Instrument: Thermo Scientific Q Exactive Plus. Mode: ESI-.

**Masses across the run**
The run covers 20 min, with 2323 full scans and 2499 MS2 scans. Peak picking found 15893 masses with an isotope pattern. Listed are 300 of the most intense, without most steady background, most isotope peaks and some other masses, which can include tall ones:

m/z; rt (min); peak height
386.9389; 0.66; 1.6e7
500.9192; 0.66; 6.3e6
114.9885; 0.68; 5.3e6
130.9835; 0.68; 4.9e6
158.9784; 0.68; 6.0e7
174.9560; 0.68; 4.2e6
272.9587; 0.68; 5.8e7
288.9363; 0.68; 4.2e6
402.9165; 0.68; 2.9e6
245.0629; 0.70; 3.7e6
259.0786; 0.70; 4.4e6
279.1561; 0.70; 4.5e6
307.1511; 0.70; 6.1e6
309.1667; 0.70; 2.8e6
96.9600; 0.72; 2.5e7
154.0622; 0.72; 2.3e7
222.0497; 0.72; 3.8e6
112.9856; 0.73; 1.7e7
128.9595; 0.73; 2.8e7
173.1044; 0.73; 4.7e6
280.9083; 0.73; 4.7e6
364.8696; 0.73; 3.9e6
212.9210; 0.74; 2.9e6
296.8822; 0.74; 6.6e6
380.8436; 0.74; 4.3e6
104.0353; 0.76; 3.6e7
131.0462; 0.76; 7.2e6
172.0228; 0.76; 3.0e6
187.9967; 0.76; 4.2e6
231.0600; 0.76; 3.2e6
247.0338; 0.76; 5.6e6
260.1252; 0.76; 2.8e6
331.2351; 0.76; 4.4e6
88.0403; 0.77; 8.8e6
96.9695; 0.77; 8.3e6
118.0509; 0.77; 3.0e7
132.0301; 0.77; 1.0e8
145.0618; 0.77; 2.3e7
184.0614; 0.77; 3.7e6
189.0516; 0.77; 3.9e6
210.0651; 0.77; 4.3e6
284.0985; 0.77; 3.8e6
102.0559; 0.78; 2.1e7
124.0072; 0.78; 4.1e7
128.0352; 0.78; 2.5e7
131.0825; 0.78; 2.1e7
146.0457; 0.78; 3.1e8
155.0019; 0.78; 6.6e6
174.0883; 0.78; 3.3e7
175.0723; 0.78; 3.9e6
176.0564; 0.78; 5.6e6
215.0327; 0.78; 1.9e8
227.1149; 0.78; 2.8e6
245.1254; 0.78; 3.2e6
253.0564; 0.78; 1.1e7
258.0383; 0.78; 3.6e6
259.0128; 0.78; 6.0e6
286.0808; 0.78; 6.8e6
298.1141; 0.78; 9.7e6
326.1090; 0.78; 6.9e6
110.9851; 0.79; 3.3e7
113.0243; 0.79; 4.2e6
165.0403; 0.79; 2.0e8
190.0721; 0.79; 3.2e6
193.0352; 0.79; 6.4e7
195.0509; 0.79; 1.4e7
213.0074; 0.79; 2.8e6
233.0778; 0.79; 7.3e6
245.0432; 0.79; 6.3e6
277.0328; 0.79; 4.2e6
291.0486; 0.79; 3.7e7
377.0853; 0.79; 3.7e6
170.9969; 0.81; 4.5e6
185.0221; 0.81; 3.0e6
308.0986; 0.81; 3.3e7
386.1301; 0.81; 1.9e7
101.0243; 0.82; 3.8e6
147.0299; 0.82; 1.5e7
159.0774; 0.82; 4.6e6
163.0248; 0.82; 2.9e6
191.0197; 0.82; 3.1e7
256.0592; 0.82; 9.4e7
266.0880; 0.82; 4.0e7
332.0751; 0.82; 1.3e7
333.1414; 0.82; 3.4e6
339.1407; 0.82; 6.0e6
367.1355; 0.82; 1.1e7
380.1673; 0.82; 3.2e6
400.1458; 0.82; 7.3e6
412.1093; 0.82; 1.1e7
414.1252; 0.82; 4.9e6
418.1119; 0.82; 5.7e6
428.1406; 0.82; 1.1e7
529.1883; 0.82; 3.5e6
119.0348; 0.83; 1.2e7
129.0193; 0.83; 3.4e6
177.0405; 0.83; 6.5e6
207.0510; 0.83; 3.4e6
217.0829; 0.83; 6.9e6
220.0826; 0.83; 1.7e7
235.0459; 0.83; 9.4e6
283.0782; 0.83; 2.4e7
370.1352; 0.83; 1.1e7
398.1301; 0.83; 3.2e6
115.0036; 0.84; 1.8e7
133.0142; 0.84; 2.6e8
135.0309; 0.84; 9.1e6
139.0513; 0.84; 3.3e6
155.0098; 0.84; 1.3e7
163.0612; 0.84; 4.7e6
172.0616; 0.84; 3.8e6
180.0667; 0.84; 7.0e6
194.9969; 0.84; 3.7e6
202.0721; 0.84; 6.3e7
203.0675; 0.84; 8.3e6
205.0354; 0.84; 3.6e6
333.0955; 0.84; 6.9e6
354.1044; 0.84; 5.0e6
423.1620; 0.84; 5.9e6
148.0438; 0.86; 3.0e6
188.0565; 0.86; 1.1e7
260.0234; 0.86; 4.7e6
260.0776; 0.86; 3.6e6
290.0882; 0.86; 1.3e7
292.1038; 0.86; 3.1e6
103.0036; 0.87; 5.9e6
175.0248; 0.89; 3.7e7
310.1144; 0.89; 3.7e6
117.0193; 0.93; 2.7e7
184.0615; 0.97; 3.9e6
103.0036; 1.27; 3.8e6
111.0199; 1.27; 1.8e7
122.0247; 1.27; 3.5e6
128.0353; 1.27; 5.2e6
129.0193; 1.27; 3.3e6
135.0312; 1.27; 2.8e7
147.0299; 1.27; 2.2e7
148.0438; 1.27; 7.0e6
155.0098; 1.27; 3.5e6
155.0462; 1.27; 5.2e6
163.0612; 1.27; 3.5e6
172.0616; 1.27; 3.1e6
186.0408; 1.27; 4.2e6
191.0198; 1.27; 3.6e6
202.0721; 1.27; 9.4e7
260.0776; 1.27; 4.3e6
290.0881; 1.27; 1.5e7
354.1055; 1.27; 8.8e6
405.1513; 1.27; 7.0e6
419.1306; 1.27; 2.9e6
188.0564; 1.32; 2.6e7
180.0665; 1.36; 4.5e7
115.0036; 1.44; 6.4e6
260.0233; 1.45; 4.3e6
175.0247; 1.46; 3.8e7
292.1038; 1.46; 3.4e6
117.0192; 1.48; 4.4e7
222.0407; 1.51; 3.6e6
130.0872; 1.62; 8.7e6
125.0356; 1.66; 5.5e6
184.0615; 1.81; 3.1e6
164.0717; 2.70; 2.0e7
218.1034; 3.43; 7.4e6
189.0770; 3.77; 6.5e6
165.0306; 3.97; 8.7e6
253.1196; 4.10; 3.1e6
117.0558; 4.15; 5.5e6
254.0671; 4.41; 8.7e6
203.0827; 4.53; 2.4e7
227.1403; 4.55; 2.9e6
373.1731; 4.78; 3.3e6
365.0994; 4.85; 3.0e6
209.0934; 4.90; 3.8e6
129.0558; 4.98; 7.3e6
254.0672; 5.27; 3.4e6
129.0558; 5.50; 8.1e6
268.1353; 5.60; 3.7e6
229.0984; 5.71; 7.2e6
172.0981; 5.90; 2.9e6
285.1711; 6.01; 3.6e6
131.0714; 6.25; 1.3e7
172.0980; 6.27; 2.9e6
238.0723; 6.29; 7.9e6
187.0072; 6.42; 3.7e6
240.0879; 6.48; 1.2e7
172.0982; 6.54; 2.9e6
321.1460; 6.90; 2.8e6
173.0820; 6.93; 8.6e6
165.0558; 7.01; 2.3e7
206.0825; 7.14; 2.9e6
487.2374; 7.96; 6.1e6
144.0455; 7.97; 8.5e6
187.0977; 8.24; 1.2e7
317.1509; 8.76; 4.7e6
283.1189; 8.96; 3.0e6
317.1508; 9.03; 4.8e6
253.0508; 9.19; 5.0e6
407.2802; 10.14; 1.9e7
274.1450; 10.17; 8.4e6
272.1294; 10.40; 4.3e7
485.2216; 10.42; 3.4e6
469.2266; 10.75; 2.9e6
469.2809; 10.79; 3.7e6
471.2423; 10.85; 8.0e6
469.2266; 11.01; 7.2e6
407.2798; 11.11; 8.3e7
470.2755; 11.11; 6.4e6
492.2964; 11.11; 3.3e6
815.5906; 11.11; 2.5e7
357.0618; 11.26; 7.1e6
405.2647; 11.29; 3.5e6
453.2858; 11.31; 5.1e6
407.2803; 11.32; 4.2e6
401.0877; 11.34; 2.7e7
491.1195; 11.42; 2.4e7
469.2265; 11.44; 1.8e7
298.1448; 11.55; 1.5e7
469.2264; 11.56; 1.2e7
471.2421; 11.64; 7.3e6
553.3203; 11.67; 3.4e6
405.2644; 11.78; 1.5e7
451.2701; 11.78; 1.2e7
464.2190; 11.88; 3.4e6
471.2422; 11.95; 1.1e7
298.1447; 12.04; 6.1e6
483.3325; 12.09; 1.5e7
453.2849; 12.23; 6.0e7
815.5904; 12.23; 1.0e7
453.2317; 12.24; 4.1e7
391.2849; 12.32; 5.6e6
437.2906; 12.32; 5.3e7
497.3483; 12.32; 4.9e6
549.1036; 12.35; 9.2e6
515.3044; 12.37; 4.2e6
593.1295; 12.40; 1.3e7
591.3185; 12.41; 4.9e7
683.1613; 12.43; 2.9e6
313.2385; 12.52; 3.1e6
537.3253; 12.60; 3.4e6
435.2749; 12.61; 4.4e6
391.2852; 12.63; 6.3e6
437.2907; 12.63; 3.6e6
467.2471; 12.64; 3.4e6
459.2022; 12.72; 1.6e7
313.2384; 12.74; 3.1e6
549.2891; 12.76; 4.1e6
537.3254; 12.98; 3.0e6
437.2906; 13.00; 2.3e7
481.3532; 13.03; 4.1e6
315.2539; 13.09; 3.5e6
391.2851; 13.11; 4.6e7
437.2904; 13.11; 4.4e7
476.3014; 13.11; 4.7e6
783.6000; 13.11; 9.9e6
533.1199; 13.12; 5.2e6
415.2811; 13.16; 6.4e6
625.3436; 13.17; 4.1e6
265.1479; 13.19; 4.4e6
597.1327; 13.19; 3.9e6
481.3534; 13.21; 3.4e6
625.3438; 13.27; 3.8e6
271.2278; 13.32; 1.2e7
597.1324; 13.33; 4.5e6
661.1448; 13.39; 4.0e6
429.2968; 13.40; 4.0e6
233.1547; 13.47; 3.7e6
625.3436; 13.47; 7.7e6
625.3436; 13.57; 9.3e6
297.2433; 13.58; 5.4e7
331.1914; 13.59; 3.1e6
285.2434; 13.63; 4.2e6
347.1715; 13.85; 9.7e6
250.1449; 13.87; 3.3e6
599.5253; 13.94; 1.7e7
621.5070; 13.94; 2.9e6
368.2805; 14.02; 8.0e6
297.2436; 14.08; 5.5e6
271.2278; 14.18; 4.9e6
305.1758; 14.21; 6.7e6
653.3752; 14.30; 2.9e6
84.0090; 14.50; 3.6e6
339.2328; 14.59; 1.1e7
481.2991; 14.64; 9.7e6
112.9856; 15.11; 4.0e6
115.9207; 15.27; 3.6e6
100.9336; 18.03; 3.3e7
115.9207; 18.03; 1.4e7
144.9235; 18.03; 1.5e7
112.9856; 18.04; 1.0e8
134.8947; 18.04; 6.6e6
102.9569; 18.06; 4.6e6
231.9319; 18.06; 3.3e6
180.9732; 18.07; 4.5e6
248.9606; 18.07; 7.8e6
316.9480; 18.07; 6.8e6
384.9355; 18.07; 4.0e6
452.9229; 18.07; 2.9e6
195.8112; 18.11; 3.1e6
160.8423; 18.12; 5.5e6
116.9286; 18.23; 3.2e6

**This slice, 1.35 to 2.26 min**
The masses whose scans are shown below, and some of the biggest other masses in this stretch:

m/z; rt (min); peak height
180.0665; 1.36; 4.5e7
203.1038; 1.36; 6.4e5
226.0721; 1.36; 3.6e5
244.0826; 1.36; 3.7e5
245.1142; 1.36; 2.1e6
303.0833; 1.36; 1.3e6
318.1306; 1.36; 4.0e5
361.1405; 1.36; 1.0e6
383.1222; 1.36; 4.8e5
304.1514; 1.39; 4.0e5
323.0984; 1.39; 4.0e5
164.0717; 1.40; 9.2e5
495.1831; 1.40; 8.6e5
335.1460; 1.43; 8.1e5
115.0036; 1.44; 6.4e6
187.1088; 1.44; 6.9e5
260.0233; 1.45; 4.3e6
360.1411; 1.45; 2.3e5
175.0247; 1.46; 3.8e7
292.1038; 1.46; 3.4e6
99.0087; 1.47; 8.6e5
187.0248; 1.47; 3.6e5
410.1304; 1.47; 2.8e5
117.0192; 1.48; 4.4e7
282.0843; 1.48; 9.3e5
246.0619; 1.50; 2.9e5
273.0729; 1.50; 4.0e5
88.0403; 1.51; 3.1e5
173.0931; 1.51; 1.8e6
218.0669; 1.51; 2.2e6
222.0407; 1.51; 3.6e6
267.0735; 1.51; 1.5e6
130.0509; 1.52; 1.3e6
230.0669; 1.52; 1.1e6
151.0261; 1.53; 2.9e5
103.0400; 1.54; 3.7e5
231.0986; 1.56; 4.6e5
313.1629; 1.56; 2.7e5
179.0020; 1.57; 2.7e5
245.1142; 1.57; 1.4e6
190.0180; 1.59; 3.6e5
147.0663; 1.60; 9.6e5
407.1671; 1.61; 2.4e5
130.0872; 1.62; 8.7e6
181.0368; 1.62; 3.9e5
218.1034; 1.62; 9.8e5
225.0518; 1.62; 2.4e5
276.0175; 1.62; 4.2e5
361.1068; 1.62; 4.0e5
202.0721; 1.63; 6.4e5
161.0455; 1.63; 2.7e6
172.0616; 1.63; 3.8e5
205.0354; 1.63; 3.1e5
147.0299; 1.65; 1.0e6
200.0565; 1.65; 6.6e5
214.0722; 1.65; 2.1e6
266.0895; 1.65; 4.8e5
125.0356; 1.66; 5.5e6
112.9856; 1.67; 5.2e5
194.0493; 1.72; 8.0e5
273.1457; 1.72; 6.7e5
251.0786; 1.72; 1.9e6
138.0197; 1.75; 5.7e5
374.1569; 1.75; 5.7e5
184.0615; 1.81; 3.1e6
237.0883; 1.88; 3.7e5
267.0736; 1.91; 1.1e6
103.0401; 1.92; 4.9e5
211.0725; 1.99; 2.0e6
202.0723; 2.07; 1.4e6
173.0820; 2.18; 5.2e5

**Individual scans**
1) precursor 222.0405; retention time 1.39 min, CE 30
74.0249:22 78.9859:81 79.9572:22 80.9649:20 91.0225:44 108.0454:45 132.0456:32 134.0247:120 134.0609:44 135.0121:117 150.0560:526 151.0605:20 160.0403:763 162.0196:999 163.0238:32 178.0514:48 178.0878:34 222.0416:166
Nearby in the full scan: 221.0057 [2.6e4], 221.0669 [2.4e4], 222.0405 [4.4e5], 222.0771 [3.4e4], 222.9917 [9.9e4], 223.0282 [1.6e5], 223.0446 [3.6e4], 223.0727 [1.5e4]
The ion is C10H8NO5-. (p = 1.00).
Annotated peaks:
  222.0416 precursor
  178.0514 C9H8NO3- (CO2 lost)
  160.0403 C9H6NO2- (CH2O3 lost)
  150.0560 C8H8NO2- (C2O3 lost)
  134.0609 C8H8NO- (C2O4 lost)
  134.0247 C7H4NO2- (C3H4O3 lost)
  108.0454 C6H6NO-

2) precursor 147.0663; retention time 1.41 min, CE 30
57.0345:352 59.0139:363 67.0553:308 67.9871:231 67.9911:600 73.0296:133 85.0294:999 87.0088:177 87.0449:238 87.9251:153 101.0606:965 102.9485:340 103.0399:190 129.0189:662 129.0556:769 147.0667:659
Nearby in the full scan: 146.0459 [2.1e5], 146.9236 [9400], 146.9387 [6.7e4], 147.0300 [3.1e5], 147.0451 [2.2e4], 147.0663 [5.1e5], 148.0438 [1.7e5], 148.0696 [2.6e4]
The ion is C6H11O4-. (p = 1.00).
Annotated peaks:
  147.0667 precursor
  129.0556 C6H9O3- (H2O lost)
  103.0399 C4H7O3- (C2H4O lost)
  101.0606 C5H9O2- (CH2O2 lost)
  87.0449 C4H7O2- (C2H4O2 lost)
  87.0088 C3H3O3- (C3H8O lost)
  85.0294 C4H5O2- (C2H6O2 lost)
  73.0296 C3H5O2- (C3H6O2 lost)
  67.9911 C3O2-•
  67.0553 C5H7- (CH4O4 lost)
  59.0139 C2H3O2- (C4H8O2 lost)
  57.0345 C3H5O- (C3H6O3 lost)

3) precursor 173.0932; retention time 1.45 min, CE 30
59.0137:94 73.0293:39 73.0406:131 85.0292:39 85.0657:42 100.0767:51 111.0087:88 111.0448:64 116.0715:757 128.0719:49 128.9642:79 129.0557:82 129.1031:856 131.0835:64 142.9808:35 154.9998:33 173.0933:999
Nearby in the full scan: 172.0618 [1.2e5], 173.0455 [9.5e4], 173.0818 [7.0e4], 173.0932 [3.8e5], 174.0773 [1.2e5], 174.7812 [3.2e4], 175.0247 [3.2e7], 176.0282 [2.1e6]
The ion is C7H13N2O3-. (p = 1.00). Likely class: Carboxylic acids and derivatives.
Annotated peaks:
  173.0933 precursor
  131.0835 C5H11N2O2- (C2H2O lost)
  129.1031 C6H13N2O- (CO2 lost)
  129.0557 C6H9O3- (CH4N2 lost)
  128.0719 C6H10NO2- (CH3NO lost)
  116.0715 C5H10NO2- (C2H3NO lost)
  111.0448 C6H7O2- (CH6N2O lost)
  100.0767 C5H10NO- (C2H3NO2 lost)
  85.0657 C5H9O- (C2H4N2O2 lost)
  85.0292 C4H5O2- (C3H8N2O lost)
  73.0406 C2H5N2O-
  73.0293 C3H5O2-
  59.0137 C2H3O2-

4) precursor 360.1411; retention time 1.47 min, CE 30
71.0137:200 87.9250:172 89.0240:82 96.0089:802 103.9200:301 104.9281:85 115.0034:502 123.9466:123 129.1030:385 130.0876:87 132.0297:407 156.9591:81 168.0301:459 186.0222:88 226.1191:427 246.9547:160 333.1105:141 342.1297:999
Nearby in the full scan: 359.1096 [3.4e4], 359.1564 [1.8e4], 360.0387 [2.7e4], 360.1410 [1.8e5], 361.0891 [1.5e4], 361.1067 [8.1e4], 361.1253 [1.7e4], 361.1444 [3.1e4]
C14H22N3O8-; most likely C14H23N3O8 as [M-H]-. No structure assigned. (p = 0.97). Likely class: Polypeptides.
Annotated peaks:
  342.1297 C14H20N3O7- (H2O lost)
  226.1191 C10H16N3O3-
  168.0301 C7H6NO4-
  132.0297 C4H6NO4-
  130.0876 C6H12NO2-
  129.1030 C6H13N2O-
  115.0034 C4H3O4-
  96.0089 C4H2NO2-
  89.0240 C3H5O3-
  71.0137 C3H3O2-
Chance of each structure for C14H23N3O8 [M-H]-:
  Leu-Asp-Asp, CC(C)CC(N)C(=O)NC(CC(=O)O)C(=O)NC(CC(=O)O)C(=O)O (0.08)
  Ile-Asp-Asp, CCC(C)C(N)C(=O)NC(CC(=O)O)C(=O)NC(CC(=O)O)C(=O)O (0.04)
  not listed (0.88)

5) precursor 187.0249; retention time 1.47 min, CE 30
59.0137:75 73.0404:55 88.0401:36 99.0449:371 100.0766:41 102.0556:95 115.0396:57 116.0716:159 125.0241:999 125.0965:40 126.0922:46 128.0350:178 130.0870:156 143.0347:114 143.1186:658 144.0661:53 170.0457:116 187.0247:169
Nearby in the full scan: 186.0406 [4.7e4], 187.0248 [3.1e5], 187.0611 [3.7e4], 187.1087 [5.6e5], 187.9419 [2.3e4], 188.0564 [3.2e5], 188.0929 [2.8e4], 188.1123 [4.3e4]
C7H7O6-; most likely C7H8O6 as [M-H]-. No structure assigned. (p = 0.95).
Annotated peaks:
  187.0247 precursor
  143.0347 C6H7O4- (CO2 lost)
  125.0241 C6H5O3- (CH2O3 lost)
  115.0396 C5H7O3- (C2O3 lost)
  99.0449 C5H7O2- (C2O4 lost)
  59.0137 C2H3O2-

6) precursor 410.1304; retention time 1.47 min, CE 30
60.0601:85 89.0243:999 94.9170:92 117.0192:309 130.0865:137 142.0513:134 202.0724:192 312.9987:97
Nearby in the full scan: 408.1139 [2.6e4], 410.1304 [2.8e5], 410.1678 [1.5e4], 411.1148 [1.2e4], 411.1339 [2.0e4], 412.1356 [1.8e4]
Best ion formula, uncertain: C15H24NO12-. (p = 0.76).
Annotated peaks:
  202.0724 C8H12NO5-
  142.0513 C6H8NO3-
  130.0865 C6H12NO2-
  117.0192 C4H5O4-
  89.0243 C3H5O3-

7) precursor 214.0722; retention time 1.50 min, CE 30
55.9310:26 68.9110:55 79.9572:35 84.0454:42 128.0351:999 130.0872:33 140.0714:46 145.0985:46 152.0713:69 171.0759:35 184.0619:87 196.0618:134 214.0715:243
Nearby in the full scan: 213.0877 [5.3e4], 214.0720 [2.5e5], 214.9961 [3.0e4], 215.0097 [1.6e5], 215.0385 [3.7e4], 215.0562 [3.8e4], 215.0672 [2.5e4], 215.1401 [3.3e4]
C9H12NO5-; most likely C9H13NO5 as [M-H]-. No structure assigned. (p = 0.96). Likely class: Carboxylic acids and derivatives.
Annotated peaks:
  214.0715 precursor
  196.0618 C9H10NO4- (H2O lost)
  184.0619 C8H10NO4- (CH2O lost)
  152.0713 C8H10NO2- (CH2O3 lost)
  140.0714 C7H10NO2- (C2H2O3 lost)
  128.0351 C5H6NO3- (C4H6O2 lost)
  84.0454 C4H6NO-

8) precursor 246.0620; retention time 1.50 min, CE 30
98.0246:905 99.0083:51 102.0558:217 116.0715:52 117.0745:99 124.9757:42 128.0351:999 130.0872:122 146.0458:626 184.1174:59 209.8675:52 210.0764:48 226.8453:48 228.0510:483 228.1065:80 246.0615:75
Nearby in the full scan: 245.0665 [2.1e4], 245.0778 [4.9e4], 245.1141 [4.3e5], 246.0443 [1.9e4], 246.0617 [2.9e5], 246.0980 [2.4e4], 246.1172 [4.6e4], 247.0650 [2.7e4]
The ion is C9H12NO7-. (p = 1.00). Likely class: Carboxylic acids and derivatives.
Annotated peaks:
  246.0615 precursor
  228.0510 C9H10NO6- (H2O lost)
  146.0458 C5H8NO4-
  130.0872 C6H12NO2-
  128.0351 C5H6NO3-
  116.0715 C5H10NO2-
  102.0558 C4H8NO2-
  99.0083 C4H3O3-
  98.0246 C4H4NO2-

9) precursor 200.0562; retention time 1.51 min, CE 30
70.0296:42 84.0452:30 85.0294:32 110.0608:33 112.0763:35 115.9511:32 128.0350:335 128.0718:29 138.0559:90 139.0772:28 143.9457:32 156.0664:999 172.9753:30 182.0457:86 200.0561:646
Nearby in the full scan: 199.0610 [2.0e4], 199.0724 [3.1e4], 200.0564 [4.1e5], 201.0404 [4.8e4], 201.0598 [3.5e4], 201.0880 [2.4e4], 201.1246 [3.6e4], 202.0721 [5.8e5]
The ion is C8H10NO5-. (p = 1.00). Likely class: Carboxylic acids and derivatives.
Annotated peaks:
  200.0561 precursor
  182.0457 C8H8NO4- (H2O lost)
  156.0664 C7H10NO3- (CO2 lost)
  138.0559 C7H8NO2- (CH2O3 lost)
  128.0350 C5H6NO3- (C3H4O2 lost)
  70.0296 C3H4NO-

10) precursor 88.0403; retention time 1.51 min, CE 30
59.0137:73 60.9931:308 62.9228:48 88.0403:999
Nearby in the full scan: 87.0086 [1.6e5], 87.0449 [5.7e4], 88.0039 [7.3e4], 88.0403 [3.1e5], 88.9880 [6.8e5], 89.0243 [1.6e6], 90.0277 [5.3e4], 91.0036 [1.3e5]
The ion is C3H6NO2-. May be an in-source fragment.

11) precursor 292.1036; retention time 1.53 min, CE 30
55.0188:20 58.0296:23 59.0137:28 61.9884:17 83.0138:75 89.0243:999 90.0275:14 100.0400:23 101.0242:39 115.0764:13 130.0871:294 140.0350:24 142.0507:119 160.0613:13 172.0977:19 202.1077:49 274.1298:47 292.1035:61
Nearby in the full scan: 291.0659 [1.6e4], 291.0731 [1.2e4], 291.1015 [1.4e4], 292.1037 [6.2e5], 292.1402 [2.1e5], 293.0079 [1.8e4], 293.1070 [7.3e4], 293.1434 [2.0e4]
The ion is C11H18NO8-. (p = 1.00). Likely class: Organooxygen compounds.
Annotated peaks:
  292.1035 precursor
  202.1077 C9H16NO4- (C2H2O4 lost)
  142.0507 C6H8NO3-
  130.0871 C6H12NO2-
  89.0243 C3H5O3-
  83.0138 C4H3O2-

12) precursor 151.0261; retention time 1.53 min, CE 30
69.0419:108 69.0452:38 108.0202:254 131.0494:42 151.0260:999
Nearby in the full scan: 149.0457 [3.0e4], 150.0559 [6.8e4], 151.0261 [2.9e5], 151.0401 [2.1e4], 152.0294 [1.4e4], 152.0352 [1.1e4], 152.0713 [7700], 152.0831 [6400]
C5H3N4O2-; most likely C5H4N4O2 as [M-H]-. No structure assigned. (p = 0.98).
Annotated peaks:
  151.0260 precursor
  108.0202 C4H2N3O- (HNCO lost)
Chance of each structure for C5H4N4O2 [M-H]-:
  Oxypurinol, O=c1nc2[nH][nH]cc-2c(=O)[nH]1 (0.48)
  not listed (0.52)

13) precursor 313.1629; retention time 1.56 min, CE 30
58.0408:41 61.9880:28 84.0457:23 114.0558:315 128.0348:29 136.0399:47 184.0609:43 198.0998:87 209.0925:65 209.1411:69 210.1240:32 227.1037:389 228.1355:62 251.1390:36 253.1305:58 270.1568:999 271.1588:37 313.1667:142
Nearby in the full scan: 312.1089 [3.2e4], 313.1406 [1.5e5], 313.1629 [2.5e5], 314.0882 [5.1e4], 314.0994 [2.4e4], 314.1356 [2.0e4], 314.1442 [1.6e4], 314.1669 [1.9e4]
C12H21N6O4-; most likely C12H22N6O4 as [M-H]-. No structure assigned. (p = 0.98). Likely class: Polypeptides.
Annotated peaks:
  270.1568 C11H20N5O3- (HNCO lost)
  253.1305 C11H17N4O3- (CH4N2O lost)
  228.1355 C10H18N3O3- (C2H3N3O lost)
  227.1037 C10H15N2O4- (C2H6N4 lost)
  209.1411 C10H17N4O-
  209.0925 C10H13N2O3-
  198.0998 C7H12N5O2-
  184.0609 C8H10NO4-
  136.0399 C7H6NO2-
  114.0558 C5H8NO2-
Chance of each structure for C12H22N6O4 [M-H]-:
  N=C(N)NCCCC(NC(N)=O)C(=O)N1CCCC1C(=O)O (in silico) (0.10)
  not listed (0.90)

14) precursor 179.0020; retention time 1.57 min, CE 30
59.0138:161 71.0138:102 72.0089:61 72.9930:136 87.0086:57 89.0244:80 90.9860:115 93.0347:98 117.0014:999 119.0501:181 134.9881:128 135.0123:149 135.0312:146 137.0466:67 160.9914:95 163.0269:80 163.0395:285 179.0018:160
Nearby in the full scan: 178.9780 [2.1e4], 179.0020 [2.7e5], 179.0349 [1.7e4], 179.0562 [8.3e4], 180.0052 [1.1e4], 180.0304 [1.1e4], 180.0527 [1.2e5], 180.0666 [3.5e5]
Best ion formula, uncertain: C5H7O5S-. (p = 0.81).
Annotated peaks:
  179.0018 precursor
  160.9914 C5H5O4S- (H2O lost)
  135.0123 C4H7O3S- (CO2 lost)
  117.0014 C4H5O2S- (CH2O3 lost)
  90.9860 C2H3O2S- (C3H4O3 lost)
  89.0244 C3H5O3- (C2H2O2S lost)
  87.0086 C3H3O3- (C2H4O2S lost)
  72.9930 C2HO3-
  71.0138 C3H3O2-
  59.0138 C2H3O2-
Chance of each structure for C5H8O5S [M-H]-:
  2-hydroxy-3-methylsulfanylbutanedioic acid, CSC(C(=O)O)C(O)C(=O)O (0.10)
  O=C(O)CC(O)(CS)C(=O)O (in silico) (0.03)
  not listed (0.87)

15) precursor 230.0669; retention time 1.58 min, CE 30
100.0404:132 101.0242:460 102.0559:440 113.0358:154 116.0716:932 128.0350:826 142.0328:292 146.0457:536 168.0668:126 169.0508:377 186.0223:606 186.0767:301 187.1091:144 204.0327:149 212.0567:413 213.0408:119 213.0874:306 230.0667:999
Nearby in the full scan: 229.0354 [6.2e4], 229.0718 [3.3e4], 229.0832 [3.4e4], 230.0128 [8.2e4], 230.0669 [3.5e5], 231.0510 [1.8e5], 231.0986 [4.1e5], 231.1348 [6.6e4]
The ion is C9H12NO6-. (p = 1.00). Likely class: Carboxylic acids and derivatives.
Annotated peaks:
  230.0667 precursor
  213.0408 C9H9O6- (NH3 lost)
  212.0567 C9H10NO5- (H2O lost)
  186.0767 C8H12NO4- (CO2 lost)
  169.0508 C8H9O4- (CH3NO2 lost)
  168.0668 C8H10NO3- (CH2O3 lost)
  146.0457 C5H8NO4- (C4H4O2 lost)
  128.0350 C5H6NO3-
  116.0716 C5H10NO2-
  102.0559 C4H8NO2-
  101.0242 C4H5O3-
  100.0404 C4H6NO2-

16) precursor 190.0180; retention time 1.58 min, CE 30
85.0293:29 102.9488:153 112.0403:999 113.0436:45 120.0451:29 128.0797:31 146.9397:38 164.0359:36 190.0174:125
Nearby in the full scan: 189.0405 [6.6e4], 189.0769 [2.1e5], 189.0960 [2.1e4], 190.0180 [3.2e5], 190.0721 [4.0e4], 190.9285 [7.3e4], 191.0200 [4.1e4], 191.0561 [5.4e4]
C6H8NO4S-; most likely C6H9NO4S as [M-H]-. No structure assigned. (p = 0.98). Likely class: Carboxylic acids and derivatives.
Annotated peaks:
  190.0174 precursor
  112.0403 C5H6NO2- (CH2O2S lost)
Chance of each structure for C6H9NO4S [M-H]-:
  2-methyl-1,3-thiazolidine-2,4-dicarboxylic acid, CC1(C(=O)O)NC(C(=O)O)CS1 (0.14)
  2-(2-oxopropanoylamino)-3-sulfanylpropanoic acid, CC(=O)C(=O)NC(CS)C(=O)O (in silico) (0.11)
  not listed (0.75)

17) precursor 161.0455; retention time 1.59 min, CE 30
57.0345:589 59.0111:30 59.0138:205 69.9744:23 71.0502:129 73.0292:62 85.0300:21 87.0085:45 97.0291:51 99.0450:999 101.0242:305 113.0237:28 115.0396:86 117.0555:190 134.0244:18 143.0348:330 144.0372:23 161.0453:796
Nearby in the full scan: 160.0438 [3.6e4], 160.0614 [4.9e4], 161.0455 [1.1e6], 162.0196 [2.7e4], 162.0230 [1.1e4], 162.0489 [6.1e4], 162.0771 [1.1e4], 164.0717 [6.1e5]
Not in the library, but it fragments like 2-Hydroxyglutaric acid (O=C(O)CCC(O)C(=O)O) offset by +14.0157 = +CH2. Likely C6H10O5, observed as [M-H]-. Likely change: one more CH2 (methylated form or homolog). Treat the relationship as a lead only.
Annotated peaks:
  161.0453 precursor
  143.0348 C6H7O4- (H2O lost)
  117.0555 C5H9O3- (CO2 lost)
  115.0396 C5H7O3- (CH2O2 lost)
  101.0242 C4H5O3- (C2H4O2 lost)
  99.0450 C5H7O2- (CH2O3 lost)
  97.0291 C5H5O2- (CH2O2 + H2O lost)
  85.0300 C4H5O2- (C2H4O3 lost)
  73.0292 C3H5O2- (C3H4O3 lost)
  71.0502 C4H7O- (C2H2O4 lost)
  57.0345 C3H5O-

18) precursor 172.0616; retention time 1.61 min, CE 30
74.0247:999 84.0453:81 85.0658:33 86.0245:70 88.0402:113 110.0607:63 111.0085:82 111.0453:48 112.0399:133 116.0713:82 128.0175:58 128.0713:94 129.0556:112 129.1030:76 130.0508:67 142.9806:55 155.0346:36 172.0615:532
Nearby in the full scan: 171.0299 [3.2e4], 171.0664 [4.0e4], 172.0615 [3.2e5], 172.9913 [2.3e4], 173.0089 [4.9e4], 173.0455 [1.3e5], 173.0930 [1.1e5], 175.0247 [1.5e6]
The ion is C7H10NO4-. (p = 1.00). Likely class: Carboxylic acids and derivatives.
Annotated peaks:
  172.0615 precursor
  130.0508 C5H8NO3- (C2H2O lost)
  129.0556 C6H9O3- (HNCO lost)
  128.0713 C6H10NO2- (CO2 lost)
  116.0713 C5H10NO2- (C2O2 lost)
  112.0399 C5H6NO2- (C2H4O2 lost)
  111.0453 C6H7O2- (CH3NO2 lost)
  111.0085 C5H3O3- (C2H7NO lost)
  110.0607 C6H8NO- (CH2O3 lost)
  88.0402 C3H6NO2- (C4H4O2 lost)
  86.0245 C3H4NO2- (C4H6O2 lost)
  84.0453 C4H6NO- (C3H4O3 lost)
  74.0247 C2H4NO2- (C5H6O2 lost)

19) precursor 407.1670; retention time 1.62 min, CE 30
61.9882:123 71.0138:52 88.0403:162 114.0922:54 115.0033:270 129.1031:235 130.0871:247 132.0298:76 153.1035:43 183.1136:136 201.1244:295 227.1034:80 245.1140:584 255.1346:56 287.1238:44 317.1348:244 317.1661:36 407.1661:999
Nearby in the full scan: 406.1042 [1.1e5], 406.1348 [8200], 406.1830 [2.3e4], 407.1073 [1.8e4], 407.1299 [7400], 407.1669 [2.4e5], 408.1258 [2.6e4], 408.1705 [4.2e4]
The ion is C16H27N2O10-. (p = 1.00). Likely class: Carboxylic acids and derivatives.
Annotated peaks:
  407.1661 precursor
  317.1348 C13H21N2O7- (C3H6O3 lost)
  287.1238 C12H19N2O6-
  255.1346 C12H19N2O4-
  245.1140 C10H17N2O5-
  227.1034 C10H15N2O4-
  201.1244 C9H17N2O3-
  183.1136 C9H15N2O2-
  153.1035 C8H13N2O-
  132.0298 C4H6NO4-
  130.0871 C6H12NO2-
  129.1031 C6H13N2O-
  115.0033 C4H3O4-
  114.0922 C6H12NO-
  88.0403 C3H6NO2-
  71.0138 C3H3O2-

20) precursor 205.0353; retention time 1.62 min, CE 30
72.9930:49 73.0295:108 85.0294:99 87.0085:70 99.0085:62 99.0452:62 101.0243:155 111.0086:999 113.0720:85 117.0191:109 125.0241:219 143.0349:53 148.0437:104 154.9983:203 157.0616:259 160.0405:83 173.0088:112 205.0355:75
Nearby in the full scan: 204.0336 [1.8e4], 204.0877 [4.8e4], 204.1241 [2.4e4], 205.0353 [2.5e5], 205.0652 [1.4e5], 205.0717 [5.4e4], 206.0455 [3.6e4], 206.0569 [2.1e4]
The ion is C7H9O7-. (p = 1.00). Likely class: Carboxylic acids and derivatives.
Annotated peaks:
  205.0355 precursor
  173.0088 C6H5O6- (CH4O lost)
  143.0349 C6H7O4- (CH2O3 lost)
  125.0241 C6H5O3- (CH4O4 lost)
  117.0191 C4H5O4- (C3H4O3 lost)
  111.0086 C5H3O3- (C2H6O4 lost)
  101.0243 C4H5O3-
  99.0452 C5H7O2-
  99.0085 C4H3O3-
  87.0085 C3H3O3-
  85.0294 C4H5O2-
  73.0295 C3H5O2-
  72.9930 C2HO3-

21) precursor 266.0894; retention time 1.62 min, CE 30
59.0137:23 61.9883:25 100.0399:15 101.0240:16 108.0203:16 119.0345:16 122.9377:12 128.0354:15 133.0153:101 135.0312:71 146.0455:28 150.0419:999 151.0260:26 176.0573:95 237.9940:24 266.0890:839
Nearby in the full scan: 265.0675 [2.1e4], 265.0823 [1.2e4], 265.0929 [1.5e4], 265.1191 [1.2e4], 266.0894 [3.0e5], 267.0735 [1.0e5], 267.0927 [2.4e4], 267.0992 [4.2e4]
C10H13N5O4, seen as [M-H]-. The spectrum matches 2'-Deoxyguanosine, N=c1nc(O)c2ncn(C3CC(O)C(CO)O3)c2[nH]1 (MSI level 2). (Nucleosides, nucleotides, and analogues / Purine nucleosides).
Annotated peaks:
  266.0890 precursor
  176.0573 C7H6N5O- (C3H6O3 lost)
  150.0419 C5H4N5O- (*n1cnc2c(O)nc(=N)[nH]c21)
  108.0203 C4H2N3O-
  59.0137 C2H3O2-

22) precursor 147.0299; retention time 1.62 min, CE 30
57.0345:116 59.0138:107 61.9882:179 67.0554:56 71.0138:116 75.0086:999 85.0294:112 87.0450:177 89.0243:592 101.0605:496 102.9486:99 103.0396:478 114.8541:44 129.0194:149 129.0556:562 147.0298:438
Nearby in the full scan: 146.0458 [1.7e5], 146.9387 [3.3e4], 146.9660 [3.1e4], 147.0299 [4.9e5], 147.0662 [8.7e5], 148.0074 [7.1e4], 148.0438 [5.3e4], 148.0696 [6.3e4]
The ion is C5H7O5-. (p = 1.00).
Annotated peaks:
  147.0298 precursor
  129.0194 C5H5O4- (H2O lost)
  103.0396 C4H7O3- (CO2 lost)
  89.0243 C3H5O3- (C2H2O2 lost)
  85.0294 C4H5O2- (CH2O3 lost)
  75.0086 C2H3O3- (C3H4O2 lost)
  71.0138 C3H3O2- (C2H4O3 lost)
  59.0138 C2H3O2- (C3H4O3 lost)
  57.0345 C3H5O- (C2H2O4 lost)

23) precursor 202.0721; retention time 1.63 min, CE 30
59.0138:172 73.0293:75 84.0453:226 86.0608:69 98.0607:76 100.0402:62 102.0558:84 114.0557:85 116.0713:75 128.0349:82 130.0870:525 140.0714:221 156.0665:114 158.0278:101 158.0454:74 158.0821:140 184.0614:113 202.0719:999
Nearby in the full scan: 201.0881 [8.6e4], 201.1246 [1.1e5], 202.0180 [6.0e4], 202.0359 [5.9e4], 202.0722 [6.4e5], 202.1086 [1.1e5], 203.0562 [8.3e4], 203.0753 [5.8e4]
The ion is C8H12NO5-. (p = 1.00).
Annotated peaks:
  202.0719 precursor
  184.0614 C8H10NO4- (H2O lost)
  158.0821 C7H12NO3- (CO2 lost)
  158.0454 C6H8NO4- (C2H4O lost)
  156.0665 C7H10NO3- (CH2O2 lost)
  140.0714 C7H10NO2- (CH2O3 lost)
  130.0870 C6H12NO2- (C2O3 lost)
  128.0349 C5H6NO3- (C3H6O2 lost)
  116.0713 C5H10NO2- (C3H2O3 lost)
  114.0557 C5H8NO2- (C3H4O3 lost)
  102.0558 C4H8NO2-
  100.0402 C4H6NO2-
  98.0607 C5H8NO-
  86.0608 C4H8NO-
  84.0453 C4H6NO-
  73.0293 C3H5O2-
  59.0138 C2H3O2-

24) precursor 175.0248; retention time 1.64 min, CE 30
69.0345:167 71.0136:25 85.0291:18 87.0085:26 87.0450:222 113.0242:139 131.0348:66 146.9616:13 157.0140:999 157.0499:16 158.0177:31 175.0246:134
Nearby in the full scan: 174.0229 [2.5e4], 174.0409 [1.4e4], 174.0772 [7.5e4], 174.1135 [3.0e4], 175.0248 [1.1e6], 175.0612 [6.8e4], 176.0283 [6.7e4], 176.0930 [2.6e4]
C6H8O6, seen as [M-H]-. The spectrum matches Tricarballylic acid, O=C(O)CC(CC(=O)O)C(=O)O (MSI level 2). Compound class: Organic acids and derivatives > Carboxylic acids and derivatives.
Annotated peaks:
  175.0246 precursor
  157.0140 C6H5O5- (H2O lost)
  131.0348 C5H7O4- (CO2 lost)
  113.0242 C5H5O3- (CH2O3 lost)
  87.0450 C4H7O2- (C2O4 lost)
  85.0291 C4H5O2- (C2H2O4 lost)
  71.0136 C3H3O2-
  69.0345 C4H5O-

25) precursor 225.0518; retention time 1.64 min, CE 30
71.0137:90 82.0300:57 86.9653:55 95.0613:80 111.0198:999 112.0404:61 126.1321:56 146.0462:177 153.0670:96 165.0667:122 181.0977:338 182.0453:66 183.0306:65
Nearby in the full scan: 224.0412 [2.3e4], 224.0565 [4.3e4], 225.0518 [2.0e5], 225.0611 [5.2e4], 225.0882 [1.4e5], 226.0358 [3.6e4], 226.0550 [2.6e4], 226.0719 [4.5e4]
[M-H]- of C9H10N2O5, probably O=c1ccn2c(n1)OC1C(O)C(CO)OC12. (p = 0.87) Likely class: Diazines. The spectrum may be mixed.
Annotated peaks:
  183.0306 C8H7O5- (CH2N2 lost)
  182.0453 C8H8NO4- (HNCO lost)
  153.0670 C7H9N2O2- (C2O3 lost)
  112.0404 C5H6NO2-
  111.0198 C4H3N2O2-
  95.0613 C5H7N2-
  82.0300 C4H4NO-
  71.0137 C3H3O2-
Chance of each structure for C9H10N2O5 [M-H]-:
  O=c1ccn2c(n1)OC1C(O)C(CO)OC12 (0.87)
  not listed (0.13)

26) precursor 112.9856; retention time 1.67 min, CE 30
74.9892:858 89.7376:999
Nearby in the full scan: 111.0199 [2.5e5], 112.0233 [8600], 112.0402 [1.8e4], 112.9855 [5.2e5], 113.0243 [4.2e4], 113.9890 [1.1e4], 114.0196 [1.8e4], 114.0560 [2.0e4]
Best ion formula, uncertain: C2F3O2-. This scan alone may not settle the call. Some main peaks are unassigned, so the spectrum may be mixed.

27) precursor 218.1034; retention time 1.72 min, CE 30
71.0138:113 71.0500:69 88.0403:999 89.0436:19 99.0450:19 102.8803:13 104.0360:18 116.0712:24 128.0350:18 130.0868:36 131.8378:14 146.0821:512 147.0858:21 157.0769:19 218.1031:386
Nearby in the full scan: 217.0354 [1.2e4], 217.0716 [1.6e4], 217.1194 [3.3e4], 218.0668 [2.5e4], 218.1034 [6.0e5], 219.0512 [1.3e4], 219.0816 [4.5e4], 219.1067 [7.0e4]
Putatively pantothenic acid (C9H17NO5, [M-H]-): CC(C)(CO)C(O)C(=O)NCCC(=O)O. Belongs to Organooxygen compounds.
Annotated peaks:
  218.1031 precursor
  146.0821 C6H12NO3- (*NC(=O)C(O)C(C)(C)CO)
  116.0712 C5H10NO2-
  99.0450 C5H7O2-
  88.0403 C3H6NO2-
  71.0500 C4H7O- (*C(C)(C)CO)
  71.0138 C3H3O2-

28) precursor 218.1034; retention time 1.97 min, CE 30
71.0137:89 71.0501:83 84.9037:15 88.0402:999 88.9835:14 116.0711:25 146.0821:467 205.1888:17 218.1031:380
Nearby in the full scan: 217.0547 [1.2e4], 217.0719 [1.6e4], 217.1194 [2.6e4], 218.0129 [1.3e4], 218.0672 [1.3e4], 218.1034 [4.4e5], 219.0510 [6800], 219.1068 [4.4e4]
Level 2: pantothenic acid | C9H17NO5 | [M-H]- | CC(C)(CO)C(O)C(=O)NCCC(=O)O. (Organic oxygen compounds / Organooxygen compounds).
Annotated peaks:
  218.1031 precursor
  146.0821 C6H12NO3- (*NC(=O)C(O)C(C)(C)CO)
  116.0711 C5H10NO2-
  88.0402 C3H6NO2-
  71.0501 C4H7O- (*C(C)(C)CO)
  71.0137 C3H3O2-

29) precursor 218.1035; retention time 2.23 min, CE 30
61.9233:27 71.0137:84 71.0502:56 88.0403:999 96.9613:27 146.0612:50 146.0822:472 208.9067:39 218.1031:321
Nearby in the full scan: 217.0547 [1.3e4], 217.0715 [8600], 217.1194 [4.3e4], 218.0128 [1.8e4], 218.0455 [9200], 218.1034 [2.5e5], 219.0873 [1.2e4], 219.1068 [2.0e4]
[M-H]- of C9H17NO5: pantothenic acid, CC(C)(CO)C(O)C(=O)NCCC(=O)O. (p = 0.97). Likely class: Organooxygen compounds.
Annotated peaks:
  218.1031 precursor
  146.0822 C6H12NO3- (*NC(=O)C(O)C(C)(C)CO)
  146.0612 C9H8NO-
  88.0403 C3H6NO2-
  71.0502 C4H7O- (*C(C)(C)CO)
  71.0137 C3H3O2-
Chance of each structure for C9H17NO5 [M-H]-:
  pantothenic acid, CC(C)(CO)C(O)C(=O)NCCC(=O)O (0.97)
  not listed (0.03)

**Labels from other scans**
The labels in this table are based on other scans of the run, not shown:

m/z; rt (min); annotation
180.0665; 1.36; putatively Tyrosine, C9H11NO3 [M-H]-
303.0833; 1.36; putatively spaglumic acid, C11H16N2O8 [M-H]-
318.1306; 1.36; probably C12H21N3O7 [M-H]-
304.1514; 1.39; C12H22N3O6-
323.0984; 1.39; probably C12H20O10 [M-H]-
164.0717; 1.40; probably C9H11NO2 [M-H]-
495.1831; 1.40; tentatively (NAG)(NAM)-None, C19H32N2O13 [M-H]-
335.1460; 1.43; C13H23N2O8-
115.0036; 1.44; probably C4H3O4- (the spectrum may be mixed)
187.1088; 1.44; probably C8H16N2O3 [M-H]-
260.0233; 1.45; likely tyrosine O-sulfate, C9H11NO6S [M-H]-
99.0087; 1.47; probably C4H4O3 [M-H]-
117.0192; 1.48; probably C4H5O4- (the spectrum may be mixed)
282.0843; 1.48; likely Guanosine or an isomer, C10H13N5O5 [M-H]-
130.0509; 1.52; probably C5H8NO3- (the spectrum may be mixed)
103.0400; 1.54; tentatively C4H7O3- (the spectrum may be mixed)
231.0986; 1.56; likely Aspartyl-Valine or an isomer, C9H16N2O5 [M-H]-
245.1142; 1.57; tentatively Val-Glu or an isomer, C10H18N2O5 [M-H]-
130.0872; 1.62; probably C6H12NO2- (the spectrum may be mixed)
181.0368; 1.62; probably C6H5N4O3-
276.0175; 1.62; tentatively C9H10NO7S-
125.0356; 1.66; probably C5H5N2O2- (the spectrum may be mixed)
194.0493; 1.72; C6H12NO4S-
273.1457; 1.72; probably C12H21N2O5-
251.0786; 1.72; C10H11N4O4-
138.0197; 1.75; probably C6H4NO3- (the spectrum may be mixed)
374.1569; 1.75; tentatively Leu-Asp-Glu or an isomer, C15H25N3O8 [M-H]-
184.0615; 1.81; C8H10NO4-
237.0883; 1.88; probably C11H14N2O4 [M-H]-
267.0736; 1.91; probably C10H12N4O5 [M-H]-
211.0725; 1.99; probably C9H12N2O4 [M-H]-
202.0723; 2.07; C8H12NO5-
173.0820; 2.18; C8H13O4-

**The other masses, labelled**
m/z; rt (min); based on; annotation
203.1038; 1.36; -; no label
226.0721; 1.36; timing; probably [M+HCOO]- of the molecule that gives 180.0665 (putatively Tyrosine)
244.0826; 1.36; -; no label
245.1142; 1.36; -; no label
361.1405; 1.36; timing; probably [2M-H]- of the molecule that gives 180.0665 (putatively Tyrosine)
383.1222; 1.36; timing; probably [2M+Na-2H]- of the molecule that gives 180.0665 (putatively Tyrosine)
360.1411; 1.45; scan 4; probably C14H23N3O8 [M-H]-
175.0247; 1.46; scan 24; putatively Tricarballylic acid, C6H8O6 [M-H]-
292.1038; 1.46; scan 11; C11H18NO8-
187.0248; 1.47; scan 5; probably C7H8O6 [M-H]-
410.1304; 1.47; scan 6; tentatively C15H24NO12-
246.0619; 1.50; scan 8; C9H12NO7-
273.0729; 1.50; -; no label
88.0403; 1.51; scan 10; probably C3H6NO2-
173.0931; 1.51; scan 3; C7H13N2O3-
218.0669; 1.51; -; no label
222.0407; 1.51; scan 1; C10H8NO5-
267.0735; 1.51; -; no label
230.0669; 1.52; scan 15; C9H12NO6-
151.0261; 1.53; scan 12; probably C5H4N4O2 [M-H]-
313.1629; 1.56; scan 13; probably C12H22N6O4 [M-H]-
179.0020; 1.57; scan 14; tentatively C5H7O5S-
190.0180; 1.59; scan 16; probably C6H9NO4S [M-H]-
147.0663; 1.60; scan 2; C6H11O4-
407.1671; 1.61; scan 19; C16H27N2O10-
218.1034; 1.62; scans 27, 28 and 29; putatively pantothenic acid, C9H17NO5 [M-H]-
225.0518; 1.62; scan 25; likely O=c1ccn2c(n1)OC1C(O)C(CO)OC12, C9H10N2O5 [M-H]- (the spectrum may be mixed)
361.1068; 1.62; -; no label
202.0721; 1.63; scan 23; C8H12NO5-
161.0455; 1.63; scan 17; probably C6H10O5 [M-H]-
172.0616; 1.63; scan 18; C7H10NO4-
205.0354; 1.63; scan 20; C7H9O7-
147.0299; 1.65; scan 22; C5H7O5-
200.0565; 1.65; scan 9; C8H10NO5-
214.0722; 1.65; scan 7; probably C9H13NO5 [M-H]-
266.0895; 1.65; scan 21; putatively 2'-Deoxyguanosine, C10H13N5O4 [M-H]-
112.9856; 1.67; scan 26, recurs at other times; tentatively C2F3O2- (the spectrum may be mixed) (perhaps background, or a peak's tail)
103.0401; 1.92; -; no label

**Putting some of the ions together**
- At 1.36 min, 4 masses probably come from one molecule, putatively Tyrosine (C9H11NO3): 180.0665 [M-H]-, 226.0721 [M+HCOO]-, 361.1405 [2M-H]- and 383.1222 [2M+Na-2H]-.